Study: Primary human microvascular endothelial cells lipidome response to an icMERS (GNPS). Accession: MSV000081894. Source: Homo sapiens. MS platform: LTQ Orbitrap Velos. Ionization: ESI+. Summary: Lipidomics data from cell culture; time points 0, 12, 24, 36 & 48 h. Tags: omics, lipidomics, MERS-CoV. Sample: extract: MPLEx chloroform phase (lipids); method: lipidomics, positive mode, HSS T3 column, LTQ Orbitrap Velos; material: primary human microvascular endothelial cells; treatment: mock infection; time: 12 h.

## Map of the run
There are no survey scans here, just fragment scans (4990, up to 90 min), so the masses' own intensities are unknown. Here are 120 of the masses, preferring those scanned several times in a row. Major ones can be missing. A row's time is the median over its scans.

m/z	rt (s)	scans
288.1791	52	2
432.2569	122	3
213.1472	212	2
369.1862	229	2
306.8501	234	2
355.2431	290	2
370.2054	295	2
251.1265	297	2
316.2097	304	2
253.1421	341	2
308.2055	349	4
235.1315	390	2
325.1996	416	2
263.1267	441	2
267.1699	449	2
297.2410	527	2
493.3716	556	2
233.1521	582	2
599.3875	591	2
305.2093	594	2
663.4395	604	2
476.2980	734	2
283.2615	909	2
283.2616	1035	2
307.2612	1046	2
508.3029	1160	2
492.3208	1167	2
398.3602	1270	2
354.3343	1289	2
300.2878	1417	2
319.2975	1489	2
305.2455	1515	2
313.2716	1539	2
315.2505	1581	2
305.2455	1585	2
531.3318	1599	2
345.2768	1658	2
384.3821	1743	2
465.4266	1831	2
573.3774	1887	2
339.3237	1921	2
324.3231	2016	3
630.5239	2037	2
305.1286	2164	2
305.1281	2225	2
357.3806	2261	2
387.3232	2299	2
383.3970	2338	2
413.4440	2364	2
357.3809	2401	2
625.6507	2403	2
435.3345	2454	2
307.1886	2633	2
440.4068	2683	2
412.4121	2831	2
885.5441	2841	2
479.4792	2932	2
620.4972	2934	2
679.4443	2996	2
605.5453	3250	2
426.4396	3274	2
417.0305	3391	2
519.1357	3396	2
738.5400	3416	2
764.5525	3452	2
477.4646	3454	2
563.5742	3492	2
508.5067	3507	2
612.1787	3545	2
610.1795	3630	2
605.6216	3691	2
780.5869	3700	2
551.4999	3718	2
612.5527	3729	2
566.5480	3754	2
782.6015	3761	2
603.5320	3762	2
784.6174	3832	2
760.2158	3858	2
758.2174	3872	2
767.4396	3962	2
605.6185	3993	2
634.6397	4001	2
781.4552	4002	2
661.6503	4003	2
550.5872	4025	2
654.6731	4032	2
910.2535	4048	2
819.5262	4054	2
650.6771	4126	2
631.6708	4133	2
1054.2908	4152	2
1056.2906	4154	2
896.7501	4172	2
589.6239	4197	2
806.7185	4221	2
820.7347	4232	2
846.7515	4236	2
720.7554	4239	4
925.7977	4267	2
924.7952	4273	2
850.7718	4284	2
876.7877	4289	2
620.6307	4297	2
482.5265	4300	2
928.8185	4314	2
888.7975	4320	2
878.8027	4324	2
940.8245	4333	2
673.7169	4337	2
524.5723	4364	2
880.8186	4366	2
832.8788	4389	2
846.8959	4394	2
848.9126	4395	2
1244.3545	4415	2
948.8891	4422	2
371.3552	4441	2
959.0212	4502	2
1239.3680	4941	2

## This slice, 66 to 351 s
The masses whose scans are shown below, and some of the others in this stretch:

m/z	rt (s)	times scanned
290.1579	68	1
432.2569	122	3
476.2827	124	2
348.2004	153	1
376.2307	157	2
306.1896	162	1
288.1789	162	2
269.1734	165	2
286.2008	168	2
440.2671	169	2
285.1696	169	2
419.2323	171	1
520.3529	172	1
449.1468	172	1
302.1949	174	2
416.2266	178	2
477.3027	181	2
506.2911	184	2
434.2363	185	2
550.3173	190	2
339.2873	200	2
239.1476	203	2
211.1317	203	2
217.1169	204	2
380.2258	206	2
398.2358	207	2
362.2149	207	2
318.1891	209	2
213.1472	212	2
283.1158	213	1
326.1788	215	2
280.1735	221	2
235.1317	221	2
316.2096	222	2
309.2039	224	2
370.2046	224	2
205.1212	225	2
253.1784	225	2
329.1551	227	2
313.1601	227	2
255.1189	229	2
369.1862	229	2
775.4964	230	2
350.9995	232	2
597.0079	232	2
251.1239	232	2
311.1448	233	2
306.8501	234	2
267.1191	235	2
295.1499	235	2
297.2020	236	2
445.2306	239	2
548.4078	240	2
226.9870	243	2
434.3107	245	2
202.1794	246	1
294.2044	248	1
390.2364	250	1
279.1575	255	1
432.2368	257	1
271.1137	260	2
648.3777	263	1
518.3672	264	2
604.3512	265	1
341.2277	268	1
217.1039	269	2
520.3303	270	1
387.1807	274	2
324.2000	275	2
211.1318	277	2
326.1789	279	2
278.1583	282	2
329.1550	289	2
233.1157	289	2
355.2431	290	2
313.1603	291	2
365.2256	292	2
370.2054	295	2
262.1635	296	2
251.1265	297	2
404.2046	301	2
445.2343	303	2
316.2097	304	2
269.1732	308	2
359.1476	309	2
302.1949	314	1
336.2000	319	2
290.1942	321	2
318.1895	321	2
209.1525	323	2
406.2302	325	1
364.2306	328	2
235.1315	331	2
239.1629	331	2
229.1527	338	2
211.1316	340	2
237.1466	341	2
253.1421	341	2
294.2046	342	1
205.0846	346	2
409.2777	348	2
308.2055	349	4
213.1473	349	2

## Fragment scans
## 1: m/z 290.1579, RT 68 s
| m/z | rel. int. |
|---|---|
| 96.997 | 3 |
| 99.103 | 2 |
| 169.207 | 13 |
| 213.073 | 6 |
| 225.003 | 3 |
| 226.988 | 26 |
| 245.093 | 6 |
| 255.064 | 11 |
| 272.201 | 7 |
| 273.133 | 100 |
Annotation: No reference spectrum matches. Formula candidates: C13H24NO6+, score 0.18.

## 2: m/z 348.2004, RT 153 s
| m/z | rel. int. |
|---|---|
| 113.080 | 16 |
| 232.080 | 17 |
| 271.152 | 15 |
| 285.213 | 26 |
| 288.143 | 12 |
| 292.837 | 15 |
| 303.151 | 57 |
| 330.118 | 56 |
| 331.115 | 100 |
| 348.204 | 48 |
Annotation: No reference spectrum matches. No confident formula.

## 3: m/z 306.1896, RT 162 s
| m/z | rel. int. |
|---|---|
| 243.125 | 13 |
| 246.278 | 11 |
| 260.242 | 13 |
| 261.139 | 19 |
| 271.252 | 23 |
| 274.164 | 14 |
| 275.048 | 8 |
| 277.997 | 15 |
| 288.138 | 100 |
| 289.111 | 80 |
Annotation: Ion formula probably C14H28NO6+. This ion alone may not settle the call. Much of the strong signal is not assigned to this ion.

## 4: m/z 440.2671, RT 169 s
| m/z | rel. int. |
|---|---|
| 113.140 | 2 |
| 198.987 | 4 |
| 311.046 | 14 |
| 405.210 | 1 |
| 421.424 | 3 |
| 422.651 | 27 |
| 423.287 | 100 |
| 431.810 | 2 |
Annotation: The ion is C20H42NO7S+. A better scan would help confirm this. Much of the strong signal is not assigned to this ion.

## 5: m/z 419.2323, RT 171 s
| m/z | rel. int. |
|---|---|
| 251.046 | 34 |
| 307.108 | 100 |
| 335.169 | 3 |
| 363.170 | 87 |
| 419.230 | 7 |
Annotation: Assigned product ions: 363.170 C20H28O4P+, 307.108 C16H20O4P+. [M+H]+ of C24H35O4P; a weak lead is CC(C)(C)c1ccc(OP(=O)(O)Oc2ccccc2C(C)(C)C)c(C(C)(C)C)c1 or something close to it.
Structure candidates for C24H35O4P [M+H]+, most likely first: 20% CC(C)(C)c1ccc(OP(=O)(O)Oc2ccccc2C(C)(C)C)c(C(C)(C)C)c1; 5% CC(C)(C)c1ccc(OP(=O)(O)Oc2ccc(C(C)(C)C)cc2C(C)(C)C)cc1 (in silico); 75% something else

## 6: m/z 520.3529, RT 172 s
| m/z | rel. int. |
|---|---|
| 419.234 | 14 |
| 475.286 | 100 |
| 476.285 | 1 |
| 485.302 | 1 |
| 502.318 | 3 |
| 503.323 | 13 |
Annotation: Ion formula probably C30H51NO4P+. A better scan would help confirm this.

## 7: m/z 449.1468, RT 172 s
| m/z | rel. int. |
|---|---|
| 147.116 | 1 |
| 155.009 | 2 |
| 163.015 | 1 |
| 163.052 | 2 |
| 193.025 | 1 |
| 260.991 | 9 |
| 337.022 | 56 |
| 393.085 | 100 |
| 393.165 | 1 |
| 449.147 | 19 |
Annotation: Ion formula probably C19H31O8P2+. A better scan would help confirm this.
Structure candidates for C19H30O8P2 [M+H]+, most likely first: 32% CC(C)(C)c1ccc(OP2(=O)OCC3(COP(=O)(O)OC3)CO2)c(C(C)(C)C)c1; 68% something else

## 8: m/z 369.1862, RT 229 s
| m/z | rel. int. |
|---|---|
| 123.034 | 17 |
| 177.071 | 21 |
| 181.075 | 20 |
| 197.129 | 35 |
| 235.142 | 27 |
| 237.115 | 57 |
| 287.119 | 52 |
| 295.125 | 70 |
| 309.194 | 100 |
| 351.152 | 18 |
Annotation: Ion formula probably C17H30NaO7+. A better scan would help confirm this. Much of the strong signal is not assigned to this ion.

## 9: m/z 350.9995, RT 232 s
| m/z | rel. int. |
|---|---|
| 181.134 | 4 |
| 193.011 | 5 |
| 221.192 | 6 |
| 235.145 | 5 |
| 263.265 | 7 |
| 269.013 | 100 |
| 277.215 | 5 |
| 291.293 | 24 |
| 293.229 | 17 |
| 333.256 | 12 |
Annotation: Likely salt cluster ion: C8H12O8Na5+. A better scan would help confirm this.

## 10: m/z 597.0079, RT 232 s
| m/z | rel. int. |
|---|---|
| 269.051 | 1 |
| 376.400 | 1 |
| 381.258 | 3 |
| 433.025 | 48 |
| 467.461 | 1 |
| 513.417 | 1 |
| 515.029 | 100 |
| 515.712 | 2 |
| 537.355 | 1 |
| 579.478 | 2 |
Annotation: Likely salt cluster ion: C14H21O14Na8+. A better scan would help confirm this.

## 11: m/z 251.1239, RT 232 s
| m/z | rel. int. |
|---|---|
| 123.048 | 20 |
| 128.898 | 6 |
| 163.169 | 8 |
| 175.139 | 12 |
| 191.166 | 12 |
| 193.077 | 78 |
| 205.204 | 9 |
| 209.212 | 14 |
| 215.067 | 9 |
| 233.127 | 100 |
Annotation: Ion formula probably C12H20NaO4+. A better scan would help confirm this. Much of the strong signal is not assigned to this ion.

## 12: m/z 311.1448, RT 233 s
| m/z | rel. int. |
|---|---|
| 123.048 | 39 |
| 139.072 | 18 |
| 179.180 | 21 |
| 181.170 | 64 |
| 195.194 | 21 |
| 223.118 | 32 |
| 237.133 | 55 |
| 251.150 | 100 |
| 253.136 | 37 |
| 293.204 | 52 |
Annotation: Ion formula probably C14H24NaO6+. A better scan would help confirm this. Much of the strong signal is not assigned to this ion.

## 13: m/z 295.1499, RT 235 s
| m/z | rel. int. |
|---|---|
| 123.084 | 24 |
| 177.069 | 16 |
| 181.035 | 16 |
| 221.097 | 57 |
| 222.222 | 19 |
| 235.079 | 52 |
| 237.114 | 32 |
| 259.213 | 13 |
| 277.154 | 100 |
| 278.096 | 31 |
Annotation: Ion formula probably C14H24NaO5+. A better scan would help confirm this. Much of the strong signal is not assigned to this ion.

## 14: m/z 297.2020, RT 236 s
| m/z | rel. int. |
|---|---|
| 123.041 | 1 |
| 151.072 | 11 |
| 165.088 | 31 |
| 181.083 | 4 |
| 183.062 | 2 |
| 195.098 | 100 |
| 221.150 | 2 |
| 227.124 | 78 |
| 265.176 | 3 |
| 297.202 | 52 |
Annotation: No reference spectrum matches. Formula candidates: C15H30NaO4+, score 0.24.

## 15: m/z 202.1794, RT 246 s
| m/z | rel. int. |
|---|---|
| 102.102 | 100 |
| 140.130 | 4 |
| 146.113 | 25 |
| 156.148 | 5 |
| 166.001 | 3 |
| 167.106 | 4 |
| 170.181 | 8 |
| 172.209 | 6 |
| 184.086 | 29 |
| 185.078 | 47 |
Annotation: The ion is C11H24NO2+. A better scan would help confirm this. Much of the strong signal is not assigned to this ion.

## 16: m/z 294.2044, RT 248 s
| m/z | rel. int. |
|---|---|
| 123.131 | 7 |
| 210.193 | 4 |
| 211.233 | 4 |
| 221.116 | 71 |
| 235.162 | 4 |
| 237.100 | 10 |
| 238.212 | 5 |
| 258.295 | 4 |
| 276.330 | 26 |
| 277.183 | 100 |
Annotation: Ion formula probably C17H28NO3+. Much of the strong signal is not assigned to this ion.

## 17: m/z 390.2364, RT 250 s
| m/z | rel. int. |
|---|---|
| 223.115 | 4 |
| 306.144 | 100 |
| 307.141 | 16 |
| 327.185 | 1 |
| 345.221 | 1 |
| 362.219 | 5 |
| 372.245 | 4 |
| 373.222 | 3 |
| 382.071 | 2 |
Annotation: Likely formula C21H31N3O4 ([M+H]+, ion C21H32N3O4+). A better scan would help confirm this.

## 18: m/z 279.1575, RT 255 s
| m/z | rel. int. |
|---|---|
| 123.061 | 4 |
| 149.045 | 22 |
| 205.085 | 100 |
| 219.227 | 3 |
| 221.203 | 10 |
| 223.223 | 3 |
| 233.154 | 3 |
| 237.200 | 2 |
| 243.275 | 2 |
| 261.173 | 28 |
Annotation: Likely formula C16H22O4 ([M+H]+, ion C16H23O4+). A better scan would help confirm this.
Structure candidates for C16H22O4 [M+H]+, most likely first: 23% Dibutyl phthalate, CCCCOC(=O)c1ccccc1C(=O)OCCCC; 3% Octyl hydrogen phthalate, CCCCCCCCOC(=O)c1ccccc1C(=O)O; 3% Diisobutyl phthalate, CC(C)COC(=O)c1ccccc1C(=O)OCC(C)C; 3% Butyl isobutyl phthalate, CCCCOC(=O)c1ccccc1C(=O)OCC(C)C; 68% something else

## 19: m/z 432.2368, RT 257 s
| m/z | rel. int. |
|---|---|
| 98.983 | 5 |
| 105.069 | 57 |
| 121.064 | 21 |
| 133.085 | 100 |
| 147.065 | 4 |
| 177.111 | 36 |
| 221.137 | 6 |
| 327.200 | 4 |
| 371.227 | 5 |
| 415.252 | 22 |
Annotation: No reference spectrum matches. Formula candidates: C24H34NO6+, score 0.23. Small ions: 133.085 C6H13O3+, 121.064 C8H9O+, 105.069 C8H9+.

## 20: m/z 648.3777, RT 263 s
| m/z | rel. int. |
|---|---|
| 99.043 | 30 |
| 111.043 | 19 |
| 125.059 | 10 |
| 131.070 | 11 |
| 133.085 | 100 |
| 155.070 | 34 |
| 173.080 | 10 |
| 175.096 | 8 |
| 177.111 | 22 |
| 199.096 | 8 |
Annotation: Likely formula C28H54O15 ([M+NH4]+, ion C28H58NO15+).

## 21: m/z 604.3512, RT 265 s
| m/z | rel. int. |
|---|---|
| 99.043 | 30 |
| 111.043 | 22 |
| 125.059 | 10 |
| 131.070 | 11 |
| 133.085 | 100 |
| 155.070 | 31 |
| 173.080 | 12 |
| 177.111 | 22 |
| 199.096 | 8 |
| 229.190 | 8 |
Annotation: Assigned product ions: 155.070 C8H11O3+, 133.085 C6H13O3+. Likely formula C26H50O14 ([M+NH4]+, ion C26H54NO14+).

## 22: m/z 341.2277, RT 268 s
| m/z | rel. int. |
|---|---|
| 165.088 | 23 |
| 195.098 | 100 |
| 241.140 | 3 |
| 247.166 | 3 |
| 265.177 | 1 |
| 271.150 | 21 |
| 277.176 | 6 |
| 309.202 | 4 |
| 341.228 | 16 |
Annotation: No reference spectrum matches. Formula candidates: C17H34NaO5+, score 0.26.

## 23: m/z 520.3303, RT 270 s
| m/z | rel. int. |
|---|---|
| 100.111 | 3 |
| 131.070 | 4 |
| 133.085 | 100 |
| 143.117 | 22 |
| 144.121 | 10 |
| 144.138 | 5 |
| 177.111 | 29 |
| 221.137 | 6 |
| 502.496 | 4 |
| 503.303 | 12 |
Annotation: Fragments: 503.303 C22H47O12+, 221.137 C10H21O5+, 177.111 C8H17O4+, 133.085 C6H13O3+. Likely undecaethylene glycol, OCCOCCOCCOCCOCCOCCOCCOCCOCCOCCOCCO (C22H46O12, [M+NH4]+). Likely class: Organooxygen compounds.
Structure candidates for C22H46O12 [M+NH4]+, most likely first: 83% undecaethylene glycol, OCCOCCOCCOCCOCCOCCOCCOCCOCCOCCOCCO; 17% something else

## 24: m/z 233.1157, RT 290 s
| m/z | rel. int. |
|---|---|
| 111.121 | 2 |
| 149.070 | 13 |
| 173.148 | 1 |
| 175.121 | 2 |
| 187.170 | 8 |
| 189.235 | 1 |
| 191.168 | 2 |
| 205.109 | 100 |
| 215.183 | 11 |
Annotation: The ion is C14H17O3+. A better scan would help confirm this. Much of the strong signal is not assigned to this ion.

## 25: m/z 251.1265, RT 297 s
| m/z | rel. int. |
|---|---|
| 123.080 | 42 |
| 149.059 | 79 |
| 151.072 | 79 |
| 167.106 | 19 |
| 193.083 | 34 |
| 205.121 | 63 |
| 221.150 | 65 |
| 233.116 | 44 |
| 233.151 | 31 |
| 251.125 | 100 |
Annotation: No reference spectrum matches. No confident formula. Losses from the precursor: H2O to 233.116, CH2O2 to 205.121. Small ions: 167.106 C10H15O2+, 123.080 C8H11O+.

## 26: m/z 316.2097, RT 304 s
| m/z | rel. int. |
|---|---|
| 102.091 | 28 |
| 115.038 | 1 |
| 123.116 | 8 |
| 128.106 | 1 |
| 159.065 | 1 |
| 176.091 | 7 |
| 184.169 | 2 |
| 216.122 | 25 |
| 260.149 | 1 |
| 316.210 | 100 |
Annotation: Fragment formulas: 216.122 C10H18NO4+, 184.169 C11H22NO+, 176.091 C7H14NO4+, 159.065 C7H11O4+, 123.116 C9H15+, 102.091 C5H12NO+. [M+H]+ of C16H29NO5; a weak lead is COC(=O)CCC(=O)OCCN1C(C)(C)CC(O)CC1(C)C or something close to it.
Structure candidates for C16H29NO5 [M+H]+, most likely first: 44% COC(=O)CCC(=O)OCCN1C(C)(C)CC(O)CC1(C)C; 7% C=C(CC(=O)OC)OOCCN1C(C)(C)CC(O)CC1(C)C; 5% COC(=O)CCC(=O)OCCN1C(C)(C)CCC(O)C1(C)C; 44% something else

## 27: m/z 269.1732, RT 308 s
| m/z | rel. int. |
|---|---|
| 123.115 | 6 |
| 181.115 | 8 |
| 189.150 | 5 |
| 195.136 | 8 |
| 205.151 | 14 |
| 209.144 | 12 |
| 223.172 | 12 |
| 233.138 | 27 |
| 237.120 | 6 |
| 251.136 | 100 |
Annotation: The ion is C15H25O4+. A better scan would help confirm this. Much of the strong signal is not assigned to this ion.

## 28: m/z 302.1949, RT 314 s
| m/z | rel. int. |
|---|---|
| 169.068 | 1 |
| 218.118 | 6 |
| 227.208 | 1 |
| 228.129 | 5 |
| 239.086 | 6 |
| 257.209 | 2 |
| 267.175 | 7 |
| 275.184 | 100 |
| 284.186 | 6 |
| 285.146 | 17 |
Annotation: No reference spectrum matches. Formula candidates: C15H28NO5+, score 0.64. If right, neutral C15H27NO5, [M+H]+. Losses from the precursor: HCN to 275.184.

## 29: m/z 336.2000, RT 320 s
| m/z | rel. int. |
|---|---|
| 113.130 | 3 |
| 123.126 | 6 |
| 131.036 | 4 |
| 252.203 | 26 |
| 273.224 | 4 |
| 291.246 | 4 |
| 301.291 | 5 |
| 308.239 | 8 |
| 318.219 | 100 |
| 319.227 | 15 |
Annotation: Ion formula probably C15H30NO7+. This ion alone may not settle the call. Much of the strong signal is not assigned to this ion.

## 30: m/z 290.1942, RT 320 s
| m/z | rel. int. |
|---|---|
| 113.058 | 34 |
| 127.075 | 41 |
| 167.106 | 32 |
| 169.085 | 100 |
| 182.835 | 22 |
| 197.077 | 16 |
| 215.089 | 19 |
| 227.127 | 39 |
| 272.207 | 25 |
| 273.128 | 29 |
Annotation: Ion formula probably C14H28NO5+. This spectrum alone may not be enough to confirm it.

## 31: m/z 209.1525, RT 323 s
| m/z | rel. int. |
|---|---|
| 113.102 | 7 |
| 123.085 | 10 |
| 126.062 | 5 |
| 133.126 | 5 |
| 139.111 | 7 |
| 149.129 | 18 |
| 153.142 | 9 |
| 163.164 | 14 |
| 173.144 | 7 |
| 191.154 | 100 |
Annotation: The ion is C13H21O2+. A better scan would help confirm this. Much of the strong signal is not assigned to this ion.

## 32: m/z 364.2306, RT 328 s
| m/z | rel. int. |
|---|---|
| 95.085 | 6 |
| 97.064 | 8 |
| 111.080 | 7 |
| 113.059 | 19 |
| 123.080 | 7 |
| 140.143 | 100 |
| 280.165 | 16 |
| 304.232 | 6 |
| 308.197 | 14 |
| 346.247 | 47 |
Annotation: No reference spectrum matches. No confident formula. Small ions: 140.143 C9H18N+, 123.080 C8H11O+, 113.059 C6H9O2+, 111.080 C7H11O+, 97.064 C6H9O+.

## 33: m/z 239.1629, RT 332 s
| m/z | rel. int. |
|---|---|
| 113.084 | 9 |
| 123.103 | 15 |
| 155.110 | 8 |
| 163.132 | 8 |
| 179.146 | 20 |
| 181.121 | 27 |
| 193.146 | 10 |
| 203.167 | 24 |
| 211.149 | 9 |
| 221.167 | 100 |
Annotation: The ion is C14H23O3+. A better scan would help confirm this. Much of the strong signal is not assigned to this ion.

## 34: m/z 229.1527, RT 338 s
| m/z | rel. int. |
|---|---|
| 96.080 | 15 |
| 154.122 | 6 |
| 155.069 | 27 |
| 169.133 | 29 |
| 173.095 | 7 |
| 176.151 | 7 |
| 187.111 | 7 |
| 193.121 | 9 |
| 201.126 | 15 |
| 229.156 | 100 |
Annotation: Likely formula C11H20N2O3 ([M+H]+, ion C11H21N2O3+). A better scan would help confirm this.

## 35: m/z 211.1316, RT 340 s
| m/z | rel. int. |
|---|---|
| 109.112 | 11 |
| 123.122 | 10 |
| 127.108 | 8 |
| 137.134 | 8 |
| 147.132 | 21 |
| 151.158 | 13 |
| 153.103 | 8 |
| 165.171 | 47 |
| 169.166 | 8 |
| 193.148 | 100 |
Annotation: The ion is C12H19O3+. A better scan would help confirm this. Much of the strong signal is not assigned to this ion.

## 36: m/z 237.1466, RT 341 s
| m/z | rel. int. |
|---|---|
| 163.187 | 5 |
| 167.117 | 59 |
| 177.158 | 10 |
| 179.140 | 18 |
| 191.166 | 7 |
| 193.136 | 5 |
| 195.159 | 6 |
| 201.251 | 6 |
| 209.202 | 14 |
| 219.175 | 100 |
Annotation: The ion is C14H21O3+. A better scan would help confirm this. Much of the strong signal is not assigned to this ion.

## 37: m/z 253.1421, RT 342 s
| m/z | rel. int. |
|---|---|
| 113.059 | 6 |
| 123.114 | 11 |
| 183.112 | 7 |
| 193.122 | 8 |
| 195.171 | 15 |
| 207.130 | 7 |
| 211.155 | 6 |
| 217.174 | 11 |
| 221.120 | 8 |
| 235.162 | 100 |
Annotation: The ion is C14H21O4+. A better scan would help confirm this. Much of the strong signal is not assigned to this ion.

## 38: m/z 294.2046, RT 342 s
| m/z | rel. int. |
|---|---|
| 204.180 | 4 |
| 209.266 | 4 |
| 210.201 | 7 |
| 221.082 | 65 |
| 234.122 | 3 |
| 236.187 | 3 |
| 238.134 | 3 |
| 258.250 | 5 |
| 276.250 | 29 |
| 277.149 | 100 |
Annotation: Ion formula probably C17H28NO3+. Much of the strong signal is not assigned to this ion.

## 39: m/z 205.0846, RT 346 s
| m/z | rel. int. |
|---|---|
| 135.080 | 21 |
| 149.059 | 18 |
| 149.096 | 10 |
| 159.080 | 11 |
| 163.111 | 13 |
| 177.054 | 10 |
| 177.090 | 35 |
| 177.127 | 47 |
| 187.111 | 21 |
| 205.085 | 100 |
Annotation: Ion formula probably C12H13O3+.

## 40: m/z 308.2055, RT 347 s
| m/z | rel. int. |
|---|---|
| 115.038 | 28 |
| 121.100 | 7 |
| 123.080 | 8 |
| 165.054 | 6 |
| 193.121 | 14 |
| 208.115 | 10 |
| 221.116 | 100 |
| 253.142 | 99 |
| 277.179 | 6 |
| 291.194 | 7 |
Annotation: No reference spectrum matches. No confident formula. Small ions: 123.080 C8H11O+, 121.100 C9H13+.

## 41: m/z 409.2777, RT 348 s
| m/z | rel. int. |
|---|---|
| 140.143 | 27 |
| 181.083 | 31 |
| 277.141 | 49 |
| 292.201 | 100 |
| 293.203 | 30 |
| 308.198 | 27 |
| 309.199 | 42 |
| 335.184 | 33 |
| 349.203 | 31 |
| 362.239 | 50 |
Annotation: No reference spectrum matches. No confident formula. Small ions: 140.143 C9H18N+.

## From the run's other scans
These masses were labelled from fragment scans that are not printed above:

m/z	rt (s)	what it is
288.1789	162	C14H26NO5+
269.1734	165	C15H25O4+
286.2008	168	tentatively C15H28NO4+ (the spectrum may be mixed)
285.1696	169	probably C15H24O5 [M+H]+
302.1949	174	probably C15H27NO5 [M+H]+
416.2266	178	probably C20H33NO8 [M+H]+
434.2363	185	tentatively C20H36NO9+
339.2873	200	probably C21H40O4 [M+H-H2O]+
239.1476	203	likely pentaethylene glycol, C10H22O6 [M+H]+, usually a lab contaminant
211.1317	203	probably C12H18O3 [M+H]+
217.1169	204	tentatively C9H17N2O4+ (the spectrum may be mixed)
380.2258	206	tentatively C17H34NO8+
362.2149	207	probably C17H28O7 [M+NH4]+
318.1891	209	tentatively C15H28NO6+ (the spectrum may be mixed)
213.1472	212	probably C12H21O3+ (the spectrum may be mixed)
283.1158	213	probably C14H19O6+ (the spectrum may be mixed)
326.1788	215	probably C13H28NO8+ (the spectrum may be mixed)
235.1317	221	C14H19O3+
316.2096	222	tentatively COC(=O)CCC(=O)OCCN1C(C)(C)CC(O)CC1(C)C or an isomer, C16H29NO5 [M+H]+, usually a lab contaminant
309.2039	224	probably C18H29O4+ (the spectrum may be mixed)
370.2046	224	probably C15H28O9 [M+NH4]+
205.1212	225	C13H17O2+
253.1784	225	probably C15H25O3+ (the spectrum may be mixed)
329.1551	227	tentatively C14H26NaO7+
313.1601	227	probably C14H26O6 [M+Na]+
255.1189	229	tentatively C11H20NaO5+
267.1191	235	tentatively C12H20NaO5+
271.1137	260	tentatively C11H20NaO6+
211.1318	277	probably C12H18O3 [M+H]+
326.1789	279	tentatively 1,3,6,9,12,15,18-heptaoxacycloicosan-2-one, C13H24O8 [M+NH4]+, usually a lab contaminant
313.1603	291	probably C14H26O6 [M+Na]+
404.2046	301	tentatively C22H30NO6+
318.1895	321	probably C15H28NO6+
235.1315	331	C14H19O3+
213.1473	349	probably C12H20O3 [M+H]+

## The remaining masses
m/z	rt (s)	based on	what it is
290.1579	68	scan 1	no label
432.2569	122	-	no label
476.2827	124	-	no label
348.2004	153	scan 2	no label
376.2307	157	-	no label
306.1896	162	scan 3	tentatively C14H28NO6+ (the spectrum may be mixed)
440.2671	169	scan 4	probably C20H42NO7S+ (the spectrum may be mixed)
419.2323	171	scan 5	tentatively CC(C)(C)c1ccc(OP(=O)(O)Oc2ccccc2C(C)(C)C)c(C(C)(C)C)c1 or an isomer, C24H35O4P [M+H]+, usually a lab contaminant
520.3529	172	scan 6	tentatively C30H51NO4P+
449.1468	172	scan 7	tentatively C19H31O8P2+
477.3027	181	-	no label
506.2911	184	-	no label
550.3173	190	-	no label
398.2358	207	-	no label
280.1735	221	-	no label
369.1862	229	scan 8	tentatively C17H30NaO7+ (the spectrum may be mixed)
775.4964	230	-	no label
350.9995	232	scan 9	probably a salt cluster ion
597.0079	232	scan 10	probably a salt cluster ion
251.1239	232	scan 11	tentatively C12H20NaO4+ (the spectrum may be mixed)
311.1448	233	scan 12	tentatively C14H24NaO6+ (the spectrum may be mixed)
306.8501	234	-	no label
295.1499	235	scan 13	tentatively C14H24NaO5+ (the spectrum may be mixed)
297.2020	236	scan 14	no label
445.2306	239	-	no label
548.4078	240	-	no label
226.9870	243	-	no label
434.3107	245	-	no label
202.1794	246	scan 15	probably C11H24NO2+ (the spectrum may be mixed)
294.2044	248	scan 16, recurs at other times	tentatively C17H28NO3+ (the spectrum may be mixed) (perhaps background, or a peak's tail)
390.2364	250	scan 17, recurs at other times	probably C21H31N3O4 [M+H]+ (perhaps background, or a peak's tail)
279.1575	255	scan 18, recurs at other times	probably C16H22O4 [M+H]+ (perhaps background, or a peak's tail)
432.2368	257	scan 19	no label
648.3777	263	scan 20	probably C28H54O15 [M+NH4]+
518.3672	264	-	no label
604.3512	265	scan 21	probably C26H50O14 [M+NH4]+
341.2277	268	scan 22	no label
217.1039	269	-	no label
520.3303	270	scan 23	likely undecaethylene glycol, C22H46O12 [M+NH4]+, usually a lab contaminant
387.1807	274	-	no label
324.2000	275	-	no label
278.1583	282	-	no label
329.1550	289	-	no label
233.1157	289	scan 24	probably C14H17O3+ (the spectrum may be mixed)
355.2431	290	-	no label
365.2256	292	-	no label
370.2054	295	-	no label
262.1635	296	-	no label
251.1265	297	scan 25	no label
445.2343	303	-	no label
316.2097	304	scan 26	tentatively COC(=O)CCC(=O)OCCN1C(C)(C)CC(O)CC1(C)C or an isomer, C16H29NO5 [M+H]+, usually a lab contaminant
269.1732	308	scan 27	probably C15H25O4+ (the spectrum may be mixed)
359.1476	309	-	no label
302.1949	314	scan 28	no label
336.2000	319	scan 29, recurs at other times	tentatively C15H30NO7+ (the spectrum may be mixed) (perhaps background, or a peak's tail)
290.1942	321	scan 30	tentatively C14H28NO5+
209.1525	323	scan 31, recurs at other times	probably C13H21O2+ (the spectrum may be mixed) (perhaps background, or a peak's tail)
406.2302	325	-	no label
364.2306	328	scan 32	no label
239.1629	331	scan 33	probably C14H23O3+ (the spectrum may be mixed)
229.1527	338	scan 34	probably C11H20N2O3 [M+H]+
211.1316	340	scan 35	probably C12H19O3+ (the spectrum may be mixed)
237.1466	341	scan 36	probably C14H21O3+ (the spectrum may be mixed)
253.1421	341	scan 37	probably C14H21O4+ (the spectrum may be mixed)
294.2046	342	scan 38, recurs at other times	tentatively C17H28NO3+ (the spectrum may be mixed) (perhaps background, or a peak's tail)
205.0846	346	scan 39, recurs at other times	tentatively C12H13O3+ (perhaps background, or a peak's tail)
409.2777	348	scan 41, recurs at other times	no label (perhaps background, or a peak's tail)
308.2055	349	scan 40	no label